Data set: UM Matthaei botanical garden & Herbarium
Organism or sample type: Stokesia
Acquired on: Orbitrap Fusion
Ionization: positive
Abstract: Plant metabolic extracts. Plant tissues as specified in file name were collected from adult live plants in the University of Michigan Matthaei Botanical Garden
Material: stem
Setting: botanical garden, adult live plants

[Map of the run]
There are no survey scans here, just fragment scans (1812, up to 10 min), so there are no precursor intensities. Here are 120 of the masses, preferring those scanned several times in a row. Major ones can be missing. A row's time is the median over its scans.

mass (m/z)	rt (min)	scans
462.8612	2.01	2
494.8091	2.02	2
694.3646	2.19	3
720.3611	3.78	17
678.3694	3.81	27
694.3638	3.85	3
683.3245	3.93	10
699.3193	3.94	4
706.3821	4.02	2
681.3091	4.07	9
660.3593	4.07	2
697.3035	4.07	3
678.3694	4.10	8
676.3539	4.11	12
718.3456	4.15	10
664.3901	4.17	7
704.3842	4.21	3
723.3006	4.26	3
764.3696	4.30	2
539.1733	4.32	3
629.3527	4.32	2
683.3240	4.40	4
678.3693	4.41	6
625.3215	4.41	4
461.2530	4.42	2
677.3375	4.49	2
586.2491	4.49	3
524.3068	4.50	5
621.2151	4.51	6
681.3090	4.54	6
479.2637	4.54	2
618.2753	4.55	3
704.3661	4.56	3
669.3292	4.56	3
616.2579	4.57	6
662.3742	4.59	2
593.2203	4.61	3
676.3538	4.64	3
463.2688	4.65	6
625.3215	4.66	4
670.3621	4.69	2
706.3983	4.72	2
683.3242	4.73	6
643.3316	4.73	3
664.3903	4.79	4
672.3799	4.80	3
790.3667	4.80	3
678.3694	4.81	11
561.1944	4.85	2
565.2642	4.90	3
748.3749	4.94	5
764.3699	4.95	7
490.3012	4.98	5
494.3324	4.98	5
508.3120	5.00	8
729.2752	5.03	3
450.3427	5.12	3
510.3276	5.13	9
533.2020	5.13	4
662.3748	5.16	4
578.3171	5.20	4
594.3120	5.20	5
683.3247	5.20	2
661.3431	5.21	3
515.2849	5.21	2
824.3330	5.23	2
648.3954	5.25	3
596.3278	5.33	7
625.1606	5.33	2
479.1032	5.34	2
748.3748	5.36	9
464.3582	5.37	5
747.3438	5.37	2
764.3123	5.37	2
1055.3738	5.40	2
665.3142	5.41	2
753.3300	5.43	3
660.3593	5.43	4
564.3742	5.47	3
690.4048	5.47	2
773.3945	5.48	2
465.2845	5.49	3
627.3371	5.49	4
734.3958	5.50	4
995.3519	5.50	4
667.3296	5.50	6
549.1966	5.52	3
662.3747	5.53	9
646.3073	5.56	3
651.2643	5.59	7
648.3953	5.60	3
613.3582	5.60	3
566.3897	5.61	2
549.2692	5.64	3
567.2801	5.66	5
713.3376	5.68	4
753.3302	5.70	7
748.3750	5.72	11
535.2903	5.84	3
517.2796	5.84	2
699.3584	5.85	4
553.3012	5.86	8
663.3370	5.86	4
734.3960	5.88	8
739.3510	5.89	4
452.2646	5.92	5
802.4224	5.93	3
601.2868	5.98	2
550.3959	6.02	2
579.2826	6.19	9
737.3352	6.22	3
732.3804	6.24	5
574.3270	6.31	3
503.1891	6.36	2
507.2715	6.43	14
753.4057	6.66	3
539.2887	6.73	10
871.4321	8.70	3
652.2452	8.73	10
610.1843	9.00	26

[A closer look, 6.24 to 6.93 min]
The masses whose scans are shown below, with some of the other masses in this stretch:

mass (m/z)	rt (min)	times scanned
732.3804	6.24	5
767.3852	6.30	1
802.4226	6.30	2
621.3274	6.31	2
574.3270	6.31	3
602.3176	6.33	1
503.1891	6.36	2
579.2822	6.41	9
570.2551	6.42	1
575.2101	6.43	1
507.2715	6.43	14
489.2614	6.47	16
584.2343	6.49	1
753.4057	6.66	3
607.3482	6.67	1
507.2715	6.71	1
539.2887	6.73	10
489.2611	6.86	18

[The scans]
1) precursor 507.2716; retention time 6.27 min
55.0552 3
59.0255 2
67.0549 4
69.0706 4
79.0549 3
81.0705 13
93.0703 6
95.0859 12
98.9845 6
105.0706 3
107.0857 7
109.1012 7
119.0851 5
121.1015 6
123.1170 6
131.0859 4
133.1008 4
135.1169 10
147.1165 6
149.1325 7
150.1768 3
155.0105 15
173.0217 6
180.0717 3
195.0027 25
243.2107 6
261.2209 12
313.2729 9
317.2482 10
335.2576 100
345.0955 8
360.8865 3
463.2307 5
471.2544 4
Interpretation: Likely the lipid LPG 18:3 (C24H43O9P, [M+H]+). (p = 0.78).
Peak formulas, by exact mass: 69.0706: C5H9+ | 81.0705: C6H9+ | 93.0703: C7H9+ | 95.0859: C7H11+ | 98.9845: H4O4P+ | 107.0857: C8H11+ | 109.1012: C8H13+ | 119.0851: C9H11+ | 121.1015: C9H13+ | 123.1170: C9H15+ | 131.0859: C10H11+ | 135.1169: C10H15+ | 147.1165: C11H15+ | 149.1325: C11H17+ | 155.0105: C3H8O5P+ | 173.0217: C3H10O6P+ | 243.2107: C18H27+ | 261.2209: C18H29O+ | 313.2729: C19H37O3+ | 317.2482: C21H33O2+ | 335.2576: C21H35O3+

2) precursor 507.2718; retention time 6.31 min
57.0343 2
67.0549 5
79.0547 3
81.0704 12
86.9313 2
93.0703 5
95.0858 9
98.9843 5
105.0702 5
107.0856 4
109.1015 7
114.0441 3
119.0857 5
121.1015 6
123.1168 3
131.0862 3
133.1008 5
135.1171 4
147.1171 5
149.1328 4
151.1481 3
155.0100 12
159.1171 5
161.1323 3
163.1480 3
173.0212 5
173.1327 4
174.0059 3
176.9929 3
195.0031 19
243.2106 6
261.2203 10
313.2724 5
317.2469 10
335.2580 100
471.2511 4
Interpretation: Likely the lipid LPG 18:3 (C24H43O9P, [M+H]+). (p = 0.79).
Peak formulas, by exact mass: 67.0549: C5H7+ | 81.0704: C6H9+ | 93.0703: C7H9+ | 95.0858: C7H11+ | 98.9843: H4O4P+ | 105.0702: C8H9+ | 107.0856: C8H11+ | 109.1015: C8H13+ | 119.0857: C9H11+ | 121.1015: C9H13+ | 133.1008: C10H13+ | 135.1171: C10H15+ | 147.1171: C11H15+ | 149.1328: C11H17+ | 155.0100: C3H8O5P+ | 159.1171: C12H15+ | 173.0212: C3H10O6P+ | 243.2106: C18H27+ | 261.2203: C18H29O+ | 313.2724: C19H37O3+ | 317.2469: C21H33O2+ | 335.2580: C21H35O3+

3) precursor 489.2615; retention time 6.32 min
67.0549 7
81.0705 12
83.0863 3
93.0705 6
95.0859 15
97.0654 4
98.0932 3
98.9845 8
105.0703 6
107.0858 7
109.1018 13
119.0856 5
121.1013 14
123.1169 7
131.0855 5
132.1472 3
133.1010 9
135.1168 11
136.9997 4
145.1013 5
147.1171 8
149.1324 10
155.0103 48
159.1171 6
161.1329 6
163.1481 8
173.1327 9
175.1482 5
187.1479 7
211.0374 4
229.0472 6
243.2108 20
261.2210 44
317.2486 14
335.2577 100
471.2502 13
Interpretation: Ion formula probably C24H42O8P+. (p = 0.79). Likely class: Glycerophospholipids.
Peak formulas, by exact mass: 67.0549: C5H7+ | 81.0705: C6H9+ | 93.0705: C7H9+ | 95.0859: C7H11+ | 98.9845: H4O4P+ | 105.0703: C8H9+ | 107.0858: C8H11+ | 109.1018: C8H13+ | 119.0856: C9H11+ | 121.1013: C9H13+ | 123.1169: C9H15+ | 131.0855: C10H11+ | 133.1010: C10H13+ | 135.1168: C10H15+ | 145.1013: C11H13+ | 147.1171: C11H15+ | 149.1324: C11H17+ | 155.0103: C3H8O5P+ | 159.1171: C12H15+ | 161.1329: C12H17+ | 163.1481: C12H19+ | 173.1327: C13H17+ | 175.1482: C13H19+ | 187.1479: C14H19+ | 229.0472: C6H14O7P+ | 243.2108: C18H27+ | 261.2210: C18H29O+ | 317.2486: C21H33O2+ | 335.2577: C21H35O3+ | 471.2502: C24H40O7P+ (H2O lost)

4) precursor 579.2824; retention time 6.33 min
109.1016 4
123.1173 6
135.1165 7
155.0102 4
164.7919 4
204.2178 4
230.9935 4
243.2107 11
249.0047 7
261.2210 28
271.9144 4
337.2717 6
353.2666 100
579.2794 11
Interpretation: Likely the lipid SQMG 16:0 (C25H48O11S, [M+Na]+). This scan alone may not settle the call. (p = 0.71).
Peak formulas, by exact mass: 109.1016: C8H13+ | 123.1173: C9H15+ | 135.1165: C10H15+ | 243.2107: C18H27+ | 249.0047: C6H10NaO7S+ | 261.2210: C18H29O+ | 337.2717: C19H38NaO3+ | 353.2666: C19H38NaO4+ | 579.2794: C25H48NaO11S+ precursor

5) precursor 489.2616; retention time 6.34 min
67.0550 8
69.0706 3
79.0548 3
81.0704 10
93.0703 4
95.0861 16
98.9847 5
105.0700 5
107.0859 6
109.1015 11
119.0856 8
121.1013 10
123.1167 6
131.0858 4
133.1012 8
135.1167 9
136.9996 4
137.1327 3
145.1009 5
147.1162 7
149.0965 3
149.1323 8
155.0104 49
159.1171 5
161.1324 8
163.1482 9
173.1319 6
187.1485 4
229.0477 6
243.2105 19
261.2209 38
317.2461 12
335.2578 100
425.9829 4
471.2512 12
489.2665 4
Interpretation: Ion formula probably C24H42O8P+. (p = 0.79). Likely class: Glycerophospholipids.
Peak formulas, by exact mass: 67.0550: C5H7+ | 81.0704: C6H9+ | 93.0703: C7H9+ | 95.0861: C7H11+ | 98.9847: H4O4P+ | 105.0700: C8H9+ | 107.0859: C8H11+ | 109.1015: C8H13+ | 119.0856: C9H11+ | 121.1013: C9H13+ | 123.1167: C9H15+ | 131.0858: C10H11+ | 133.1012: C10H13+ | 135.1167: C10H15+ | 145.1009: C11H13+ | 147.1162: C11H15+ | 149.1323: C11H17+ | 155.0104: C3H8O5P+ | 159.1171: C12H15+ | 161.1324: C12H17+ | 163.1482: C12H19+ | 173.1319: C13H17+ | 229.0477: C6H14O7P+ | 243.2105: C18H27+ | 261.2209: C18H29O+ | 335.2578: C21H35O3+ | 471.2512: C24H40O7P+ (H2O lost) | 489.2665: C24H42O8P+ precursor

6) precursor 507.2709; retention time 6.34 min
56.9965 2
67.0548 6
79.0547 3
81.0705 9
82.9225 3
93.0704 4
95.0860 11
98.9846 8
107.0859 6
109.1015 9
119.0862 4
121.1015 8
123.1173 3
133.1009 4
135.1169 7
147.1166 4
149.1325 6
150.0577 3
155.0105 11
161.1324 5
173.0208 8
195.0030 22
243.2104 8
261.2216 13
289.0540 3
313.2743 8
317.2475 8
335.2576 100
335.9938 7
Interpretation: Likely the lipid LPG 18:3 (C24H43O9P, [M+H]+). (p = 0.79).
Peak formulas, by exact mass: 67.0548: C5H7+ | 81.0705: C6H9+ | 93.0704: C7H9+ | 95.0860: C7H11+ | 98.9846: H4O4P+ | 107.0859: C8H11+ | 109.1015: C8H13+ | 119.0862: C9H11+ | 121.1015: C9H13+ | 133.1009: C10H13+ | 135.1169: C10H15+ | 149.1325: C11H17+ | 155.0105: C3H8O5P+ | 161.1324: C12H17+ | 173.0208: C3H10O6P+ | 243.2104: C18H27+ | 261.2216: C18H29O+ | 313.2743: C19H37O3+ | 317.2475: C21H33O2+ | 335.2576: C21H35O3+

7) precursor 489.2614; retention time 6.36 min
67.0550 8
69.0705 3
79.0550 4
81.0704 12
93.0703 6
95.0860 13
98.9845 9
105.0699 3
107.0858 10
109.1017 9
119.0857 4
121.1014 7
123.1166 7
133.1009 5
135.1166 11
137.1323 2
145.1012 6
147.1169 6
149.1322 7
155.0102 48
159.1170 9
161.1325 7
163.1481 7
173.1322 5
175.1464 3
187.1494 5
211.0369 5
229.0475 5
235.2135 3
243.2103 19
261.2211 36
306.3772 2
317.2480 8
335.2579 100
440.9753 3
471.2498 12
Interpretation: Ion formula probably C24H42O8P+. (p = 0.79). Likely class: Glycerophospholipids.
Peak formulas, by exact mass: 67.0550: C5H7+ | 81.0704: C6H9+ | 93.0703: C7H9+ | 95.0860: C7H11+ | 98.9845: H4O4P+ | 107.0858: C8H11+ | 109.1017: C8H13+ | 119.0857: C9H11+ | 121.1014: C9H13+ | 123.1166: C9H15+ | 133.1009: C10H13+ | 135.1166: C10H15+ | 145.1012: C11H13+ | 147.1169: C11H15+ | 149.1322: C11H17+ | 155.0102: C3H8O5P+ | 159.1170: C12H15+ | 161.1325: C12H17+ | 163.1481: C12H19+ | 173.1322: C13H17+ | 211.0369: C6H12O6P+ | 229.0475: C6H14O7P+ | 243.2103: C18H27+ | 261.2211: C18H29O+ | 317.2480: C21H33O2+ | 335.2579: C21H35O3+ | 471.2498: C24H40O7P+ (H2O lost)

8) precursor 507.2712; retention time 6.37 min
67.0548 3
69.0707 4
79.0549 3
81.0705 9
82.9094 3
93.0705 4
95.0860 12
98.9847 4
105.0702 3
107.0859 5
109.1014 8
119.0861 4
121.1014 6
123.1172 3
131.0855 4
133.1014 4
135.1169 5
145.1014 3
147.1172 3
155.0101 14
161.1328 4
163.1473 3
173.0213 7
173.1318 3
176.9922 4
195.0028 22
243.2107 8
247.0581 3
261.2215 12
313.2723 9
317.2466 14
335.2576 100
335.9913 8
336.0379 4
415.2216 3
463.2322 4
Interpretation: Likely the lipid LPG 18:3 (C24H43O9P, [M+H]+). (p = 0.86).
Peak formulas, by exact mass: 81.0705: C6H9+ | 95.0860: C7H11+ | 98.9847: H4O4P+ | 107.0859: C8H11+ | 109.1014: C8H13+ | 119.0861: C9H11+ | 121.1014: C9H13+ | 131.0855: C10H11+ | 135.1169: C10H15+ | 155.0101: C3H8O5P+ | 161.1328: C12H17+ | 173.0213: C3H10O6P+ | 243.2107: C18H27+ | 261.2215: C18H29O+ | 317.2466: C21H33O2+ | 335.2576: C21H35O3+

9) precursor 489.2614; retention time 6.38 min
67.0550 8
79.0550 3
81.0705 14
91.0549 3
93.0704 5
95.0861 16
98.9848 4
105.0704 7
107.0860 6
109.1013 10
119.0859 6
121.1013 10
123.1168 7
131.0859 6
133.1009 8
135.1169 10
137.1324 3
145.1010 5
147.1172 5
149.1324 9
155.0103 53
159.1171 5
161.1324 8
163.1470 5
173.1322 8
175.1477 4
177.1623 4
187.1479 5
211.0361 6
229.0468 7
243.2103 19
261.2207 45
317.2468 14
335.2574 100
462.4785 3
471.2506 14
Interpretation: Ion formula probably C24H42O8P+. (p = 0.79). Likely class: Glycerophospholipids.
Peak formulas, by exact mass: 67.0550: C5H7+ | 81.0705: C6H9+ | 93.0704: C7H9+ | 95.0861: C7H11+ | 98.9848: H4O4P+ | 105.0704: C8H9+ | 107.0860: C8H11+ | 109.1013: C8H13+ | 119.0859: C9H11+ | 121.1013: C9H13+ | 123.1168: C9H15+ | 131.0859: C10H11+ | 133.1009: C10H13+ | 135.1169: C10H15+ | 145.1010: C11H13+ | 147.1172: C11H15+ | 149.1324: C11H17+ | 155.0103: C3H8O5P+ | 159.1171: C12H15+ | 161.1324: C12H17+ | 173.1322: C13H17+ | 187.1479: C14H19+ | 211.0361: C6H12O6P+ | 229.0468: C6H14O7P+ | 243.2103: C18H27+ | 261.2207: C18H29O+ | 317.2468: C21H33O2+ | 335.2574: C21H35O3+ | 471.2506: C24H40O7P+ (H2O lost)

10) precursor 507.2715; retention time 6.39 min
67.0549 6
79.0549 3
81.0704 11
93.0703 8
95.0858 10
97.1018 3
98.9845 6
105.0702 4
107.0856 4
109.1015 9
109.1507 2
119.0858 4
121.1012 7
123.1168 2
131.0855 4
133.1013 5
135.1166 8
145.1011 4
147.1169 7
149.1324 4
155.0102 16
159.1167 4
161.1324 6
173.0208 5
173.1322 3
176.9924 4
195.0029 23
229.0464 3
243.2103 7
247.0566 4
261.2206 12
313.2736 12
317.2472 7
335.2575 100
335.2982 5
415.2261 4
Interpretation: Likely the lipid LPG 18:3 (C24H43O9P, [M+H]+). (p = 0.79).
Peak formulas, by exact mass: 67.0549: C5H7+ | 81.0704: C6H9+ | 93.0703: C7H9+ | 95.0858: C7H11+ | 98.9845: H4O4P+ | 105.0702: C8H9+ | 107.0856: C8H11+ | 109.1015: C8H13+ | 121.1012: C9H13+ | 131.0855: C10H11+ | 133.1013: C10H13+ | 135.1166: C10H15+ | 147.1169: C11H15+ | 149.1324: C11H17+ | 155.0102: C3H8O5P+ | 161.1324: C12H17+ | 173.0208: C3H10O6P+ | 243.2103: C18H27+ | 261.2206: C18H29O+ | 313.2736: C19H37O3+ | 317.2472: C21H33O2+ | 335.2575: C21H35O3+

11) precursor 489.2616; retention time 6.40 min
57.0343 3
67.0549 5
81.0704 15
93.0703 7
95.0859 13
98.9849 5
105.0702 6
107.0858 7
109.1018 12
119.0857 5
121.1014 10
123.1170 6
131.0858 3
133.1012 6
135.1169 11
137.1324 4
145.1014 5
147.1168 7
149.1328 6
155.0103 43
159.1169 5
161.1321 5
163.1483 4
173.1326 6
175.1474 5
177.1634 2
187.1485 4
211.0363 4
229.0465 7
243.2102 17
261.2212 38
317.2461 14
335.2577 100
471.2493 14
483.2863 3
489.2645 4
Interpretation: Ion formula probably C24H42O8P+. (p = 0.79). Likely class: Glycerophospholipids.
Peak formulas, by exact mass: 67.0549: C5H7+ | 81.0704: C6H9+ | 93.0703: C7H9+ | 95.0859: C7H11+ | 98.9849: H4O4P+ | 105.0702: C8H9+ | 107.0858: C8H11+ | 109.1018: C8H13+ | 119.0857: C9H11+ | 121.1014: C9H13+ | 123.1170: C9H15+ | 133.1012: C10H13+ | 135.1169: C10H15+ | 137.1324: C10H17+ | 145.1014: C11H13+ | 147.1168: C11H15+ | 149.1328: C11H17+ | 155.0103: C3H8O5P+ | 159.1169: C12H15+ | 161.1321: C12H17+ | 163.1483: C12H19+ | 173.1326: C13H17+ | 175.1474: C13H19+ | 229.0465: C6H14O7P+ | 243.2102: C18H27+ | 261.2212: C18H29O+ | 335.2577: C21H35O3+ | 471.2493: C24H40O7P+ (H2O lost) | 489.2645: C24H42O8P+ precursor

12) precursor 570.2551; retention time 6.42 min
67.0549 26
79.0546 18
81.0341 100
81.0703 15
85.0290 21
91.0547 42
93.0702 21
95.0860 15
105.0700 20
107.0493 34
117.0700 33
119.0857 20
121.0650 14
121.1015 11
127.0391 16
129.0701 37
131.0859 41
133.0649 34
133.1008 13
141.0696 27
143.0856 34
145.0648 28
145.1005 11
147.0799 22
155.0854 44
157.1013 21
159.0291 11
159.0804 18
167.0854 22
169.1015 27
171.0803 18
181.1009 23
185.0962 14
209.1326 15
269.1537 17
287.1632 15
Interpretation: C27H40NO12+; most likely C27H36O12 as [M+NH4]+. No structure assigned. (p = 0.80).
Peak formulas, by exact mass: 67.0549: C5H7+ | 79.0546: C6H7+ | 81.0341: C5H5O+ | 81.0703: C6H9+ | 85.0290: C4H5O2+ | 91.0547: C7H7+ | 93.0702: C7H9+ | 95.0860: C7H11+ | 105.0700: C8H9+ | 107.0493: C7H7O+ | 117.0700: C9H9+ | 119.0857: C9H11+ | 121.0650: C8H9O+ | 121.1015: C9H13+ | 127.0391: C6H7O3+ | 129.0701: C10H9+ | 131.0859: C10H11+ | 133.0649: C9H9O+ | 133.1008: C10H13+ | 141.0696: C11H9+ | 143.0856: C11H11+ | 145.0648: C10H9O+ | 145.1005: C11H13+ | 147.0799: C10H11O+ | 155.0854: C12H11+ | 157.1013: C12H13+ | 159.0291: C6H7O5+ | 159.0804: C11H11O+ | 167.0854: C13H11+ | 169.1015: C13H13+ | 171.0803: C12H11O+ | 181.1009: C14H13+ | 185.0962: C13H13O+ | 209.1326: C16H17+ | 269.1537: C18H21O2+ | 287.1632: C18H23O3+

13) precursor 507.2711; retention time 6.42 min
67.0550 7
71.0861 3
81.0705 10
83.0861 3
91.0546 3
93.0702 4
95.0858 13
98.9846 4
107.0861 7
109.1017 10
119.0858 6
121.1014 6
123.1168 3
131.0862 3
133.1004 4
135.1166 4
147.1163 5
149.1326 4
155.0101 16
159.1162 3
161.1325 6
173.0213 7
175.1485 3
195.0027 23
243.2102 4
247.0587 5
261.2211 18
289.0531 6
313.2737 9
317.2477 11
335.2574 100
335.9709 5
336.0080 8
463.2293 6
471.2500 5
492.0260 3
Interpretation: Likely the lipid LPG 18:3 (C24H43O9P, [M+H]+). (p = 0.78).
Peak formulas, by exact mass: 67.0550: C5H7+ | 81.0705: C6H9+ | 93.0702: C7H9+ | 95.0858: C7H11+ | 98.9846: H4O4P+ | 107.0861: C8H11+ | 109.1017: C8H13+ | 119.0858: C9H11+ | 121.1014: C9H13+ | 133.1004: C10H13+ | 135.1166: C10H15+ | 147.1163: C11H15+ | 149.1326: C11H17+ | 155.0101: C3H8O5P+ | 161.1325: C12H17+ | 173.0213: C3H10O6P+ | 243.2102: C18H27+ | 247.0587: C6H16O8P+ | 261.2211: C18H29O+ | 313.2737: C19H37O3+ | 317.2477: C21H33O2+ | 335.2574: C21H35O3+ | 471.2500: C24H40O7P+ (2 H2O lost)

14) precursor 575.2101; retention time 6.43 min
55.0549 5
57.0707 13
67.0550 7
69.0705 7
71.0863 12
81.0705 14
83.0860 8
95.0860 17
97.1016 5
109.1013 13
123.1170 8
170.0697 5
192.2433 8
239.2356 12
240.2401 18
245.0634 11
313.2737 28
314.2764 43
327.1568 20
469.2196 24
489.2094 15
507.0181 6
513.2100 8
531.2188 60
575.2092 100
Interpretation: Appears at about the same time as scan 12, and the two masses fit one molecule, C27H36O12, as [M+NH4]+ there and [M+Na]+ here. That would make the ion C27H36NaO12+.
Structure candidates for C27H36O12 [M+Na]+, most likely first: 0.22 CC(C)=CCc1cc(OC2OC(COC(=O)CC(=O)O)C(O)C(O)C2O)cc(CC=C(C)C)c1C(O)C(=O)O (in silico) | 0.78 not listed
Peak formulas, by exact mass: 55.0549: C4H7+ | 57.0707: C4H9+ | 67.0550: C5H7+ | 69.0705: C5H9+ | 71.0863: C5H11+ | 81.0705: C6H9+ | 83.0860: C6H11+ | 95.0860: C7H11+ | 97.1016: C7H13+ | 109.1013: C8H13+ | 123.1170: C9H15+ | 245.0634: C8H14NaO7+ | 327.1568: C18H24NaO4+ | 469.2196: C25H34NaO7+ | 489.2094: C24H34NaO9+ (C3H2O3 lost) | 513.2100: C26H34NaO9+ (CH2O3 lost) | 531.2188: C26H36NaO10+ (CO2 lost) | 575.2092: C27H36NaO12+ precursor

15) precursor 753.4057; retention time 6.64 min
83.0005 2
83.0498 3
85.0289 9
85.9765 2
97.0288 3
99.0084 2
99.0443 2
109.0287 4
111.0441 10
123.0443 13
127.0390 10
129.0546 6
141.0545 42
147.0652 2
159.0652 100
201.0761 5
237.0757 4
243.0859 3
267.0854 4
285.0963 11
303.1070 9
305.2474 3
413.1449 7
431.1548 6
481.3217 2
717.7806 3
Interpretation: Tentative formulas, best first: C39H61O14+, score 0.66. The first would be C39H60O14 as [M+H]+. If C39H61O14+: fragment formulas: 431.1548 C19H27O11+, 413.1449 C19H25O10+, 303.1070 C13H19O8+, 285.0963 C13H17O7+, 267.0854 C13H15O6+, 201.0761 C9H13O5+, 159.0652 C7H11O4+, 141.0545 C7H9O3+, 129.0546 C6H9O3+, 127.0390 C6H7O3+, 123.0443 C7H7O2+, 111.0441 C6H7O2+, 85.0289 C4H5O2+.

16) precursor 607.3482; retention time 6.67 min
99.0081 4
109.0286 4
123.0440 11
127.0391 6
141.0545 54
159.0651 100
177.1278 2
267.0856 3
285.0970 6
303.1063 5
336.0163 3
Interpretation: Tentative formulas, best first: C33H51O10+, score 0.69. The first would be C33H50O10 as [M+H]+. If C33H51O10+: assigned ions: 303.1063 C13H19O8+, 285.0970 C13H17O7+, 159.0651 C7H11O4+, 141.0545 C7H9O3+, 127.0391 C6H7O3+, 123.0440 C7H7O2+.

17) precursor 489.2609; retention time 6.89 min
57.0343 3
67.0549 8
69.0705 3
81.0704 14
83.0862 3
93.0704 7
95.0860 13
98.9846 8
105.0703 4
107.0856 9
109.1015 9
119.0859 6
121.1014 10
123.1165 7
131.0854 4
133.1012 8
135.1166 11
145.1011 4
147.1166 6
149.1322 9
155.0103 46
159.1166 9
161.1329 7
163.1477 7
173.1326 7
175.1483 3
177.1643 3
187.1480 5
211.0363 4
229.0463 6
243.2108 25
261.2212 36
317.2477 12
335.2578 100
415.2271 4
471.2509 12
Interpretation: Ion formula probably C24H42O8P+. (p = 0.79). Likely class: Glycerophospholipids.
Peak formulas, by exact mass: 67.0549: C5H7+ | 81.0704: C6H9+ | 93.0704: C7H9+ | 95.0860: C7H11+ | 98.9846: H4O4P+ | 105.0703: C8H9+ | 107.0856: C8H11+ | 109.1015: C8H13+ | 119.0859: C9H11+ | 121.1014: C9H13+ | 123.1165: C9H15+ | 131.0854: C10H11+ | 133.1012: C10H13+ | 135.1166: C10H15+ | 145.1011: C11H13+ | 147.1166: C11H15+ | 149.1322: C11H17+ | 155.0103: C3H8O5P+ | 159.1166: C12H15+ | 161.1329: C12H17+ | 163.1477: C12H19+ | 173.1326: C13H17+ | 187.1480: C14H19+ | 229.0463: C6H14O7P+ | 243.2108: C18H27+ | 261.2212: C18H29O+ | 317.2477: C21H33O2+ | 335.2578: C21H35O3+ | 471.2509: C24H40O7P+ (H2O lost)

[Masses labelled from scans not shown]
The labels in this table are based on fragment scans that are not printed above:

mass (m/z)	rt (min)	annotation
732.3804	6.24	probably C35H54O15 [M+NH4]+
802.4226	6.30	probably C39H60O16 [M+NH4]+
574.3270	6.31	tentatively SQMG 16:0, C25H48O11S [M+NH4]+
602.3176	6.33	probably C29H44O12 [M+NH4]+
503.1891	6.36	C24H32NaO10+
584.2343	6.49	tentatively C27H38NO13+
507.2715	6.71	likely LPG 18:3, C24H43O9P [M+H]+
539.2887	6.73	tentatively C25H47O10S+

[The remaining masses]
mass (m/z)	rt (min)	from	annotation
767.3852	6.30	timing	probably [M+H-H2O]+ of the molecule that gives 802.4226 (C39H60O16)
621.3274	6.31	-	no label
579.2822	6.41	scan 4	likely SQMG 16:0, C25H48O11S [M+Na]+
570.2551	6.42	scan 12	probably C27H36O12 [M+NH4]+
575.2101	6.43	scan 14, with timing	probably [M+Na]+ of the molecule that gives 570.2551 (C27H36O12)
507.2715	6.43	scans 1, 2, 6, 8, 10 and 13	likely LPG 18:3, C24H43O9P [M+H]+
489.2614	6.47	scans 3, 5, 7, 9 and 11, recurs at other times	tentatively C24H42O8P+ (perhaps background, or a peak's tail)
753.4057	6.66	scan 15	no label
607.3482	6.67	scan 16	no label
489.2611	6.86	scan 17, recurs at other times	tentatively C24H42O8P+ (perhaps background, or a peak's tail)

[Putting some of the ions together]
- At 6.30 min, 2 masses probably come from one molecule, C39H60O16: 802.4226 [M+NH4]+ and 767.3852 [M+H-H2O]+.
- At 6.42 min, 2 masses probably come from one molecule, C27H36O12: 570.2551 [M+NH4]+ and 575.2101 [M+Na]+.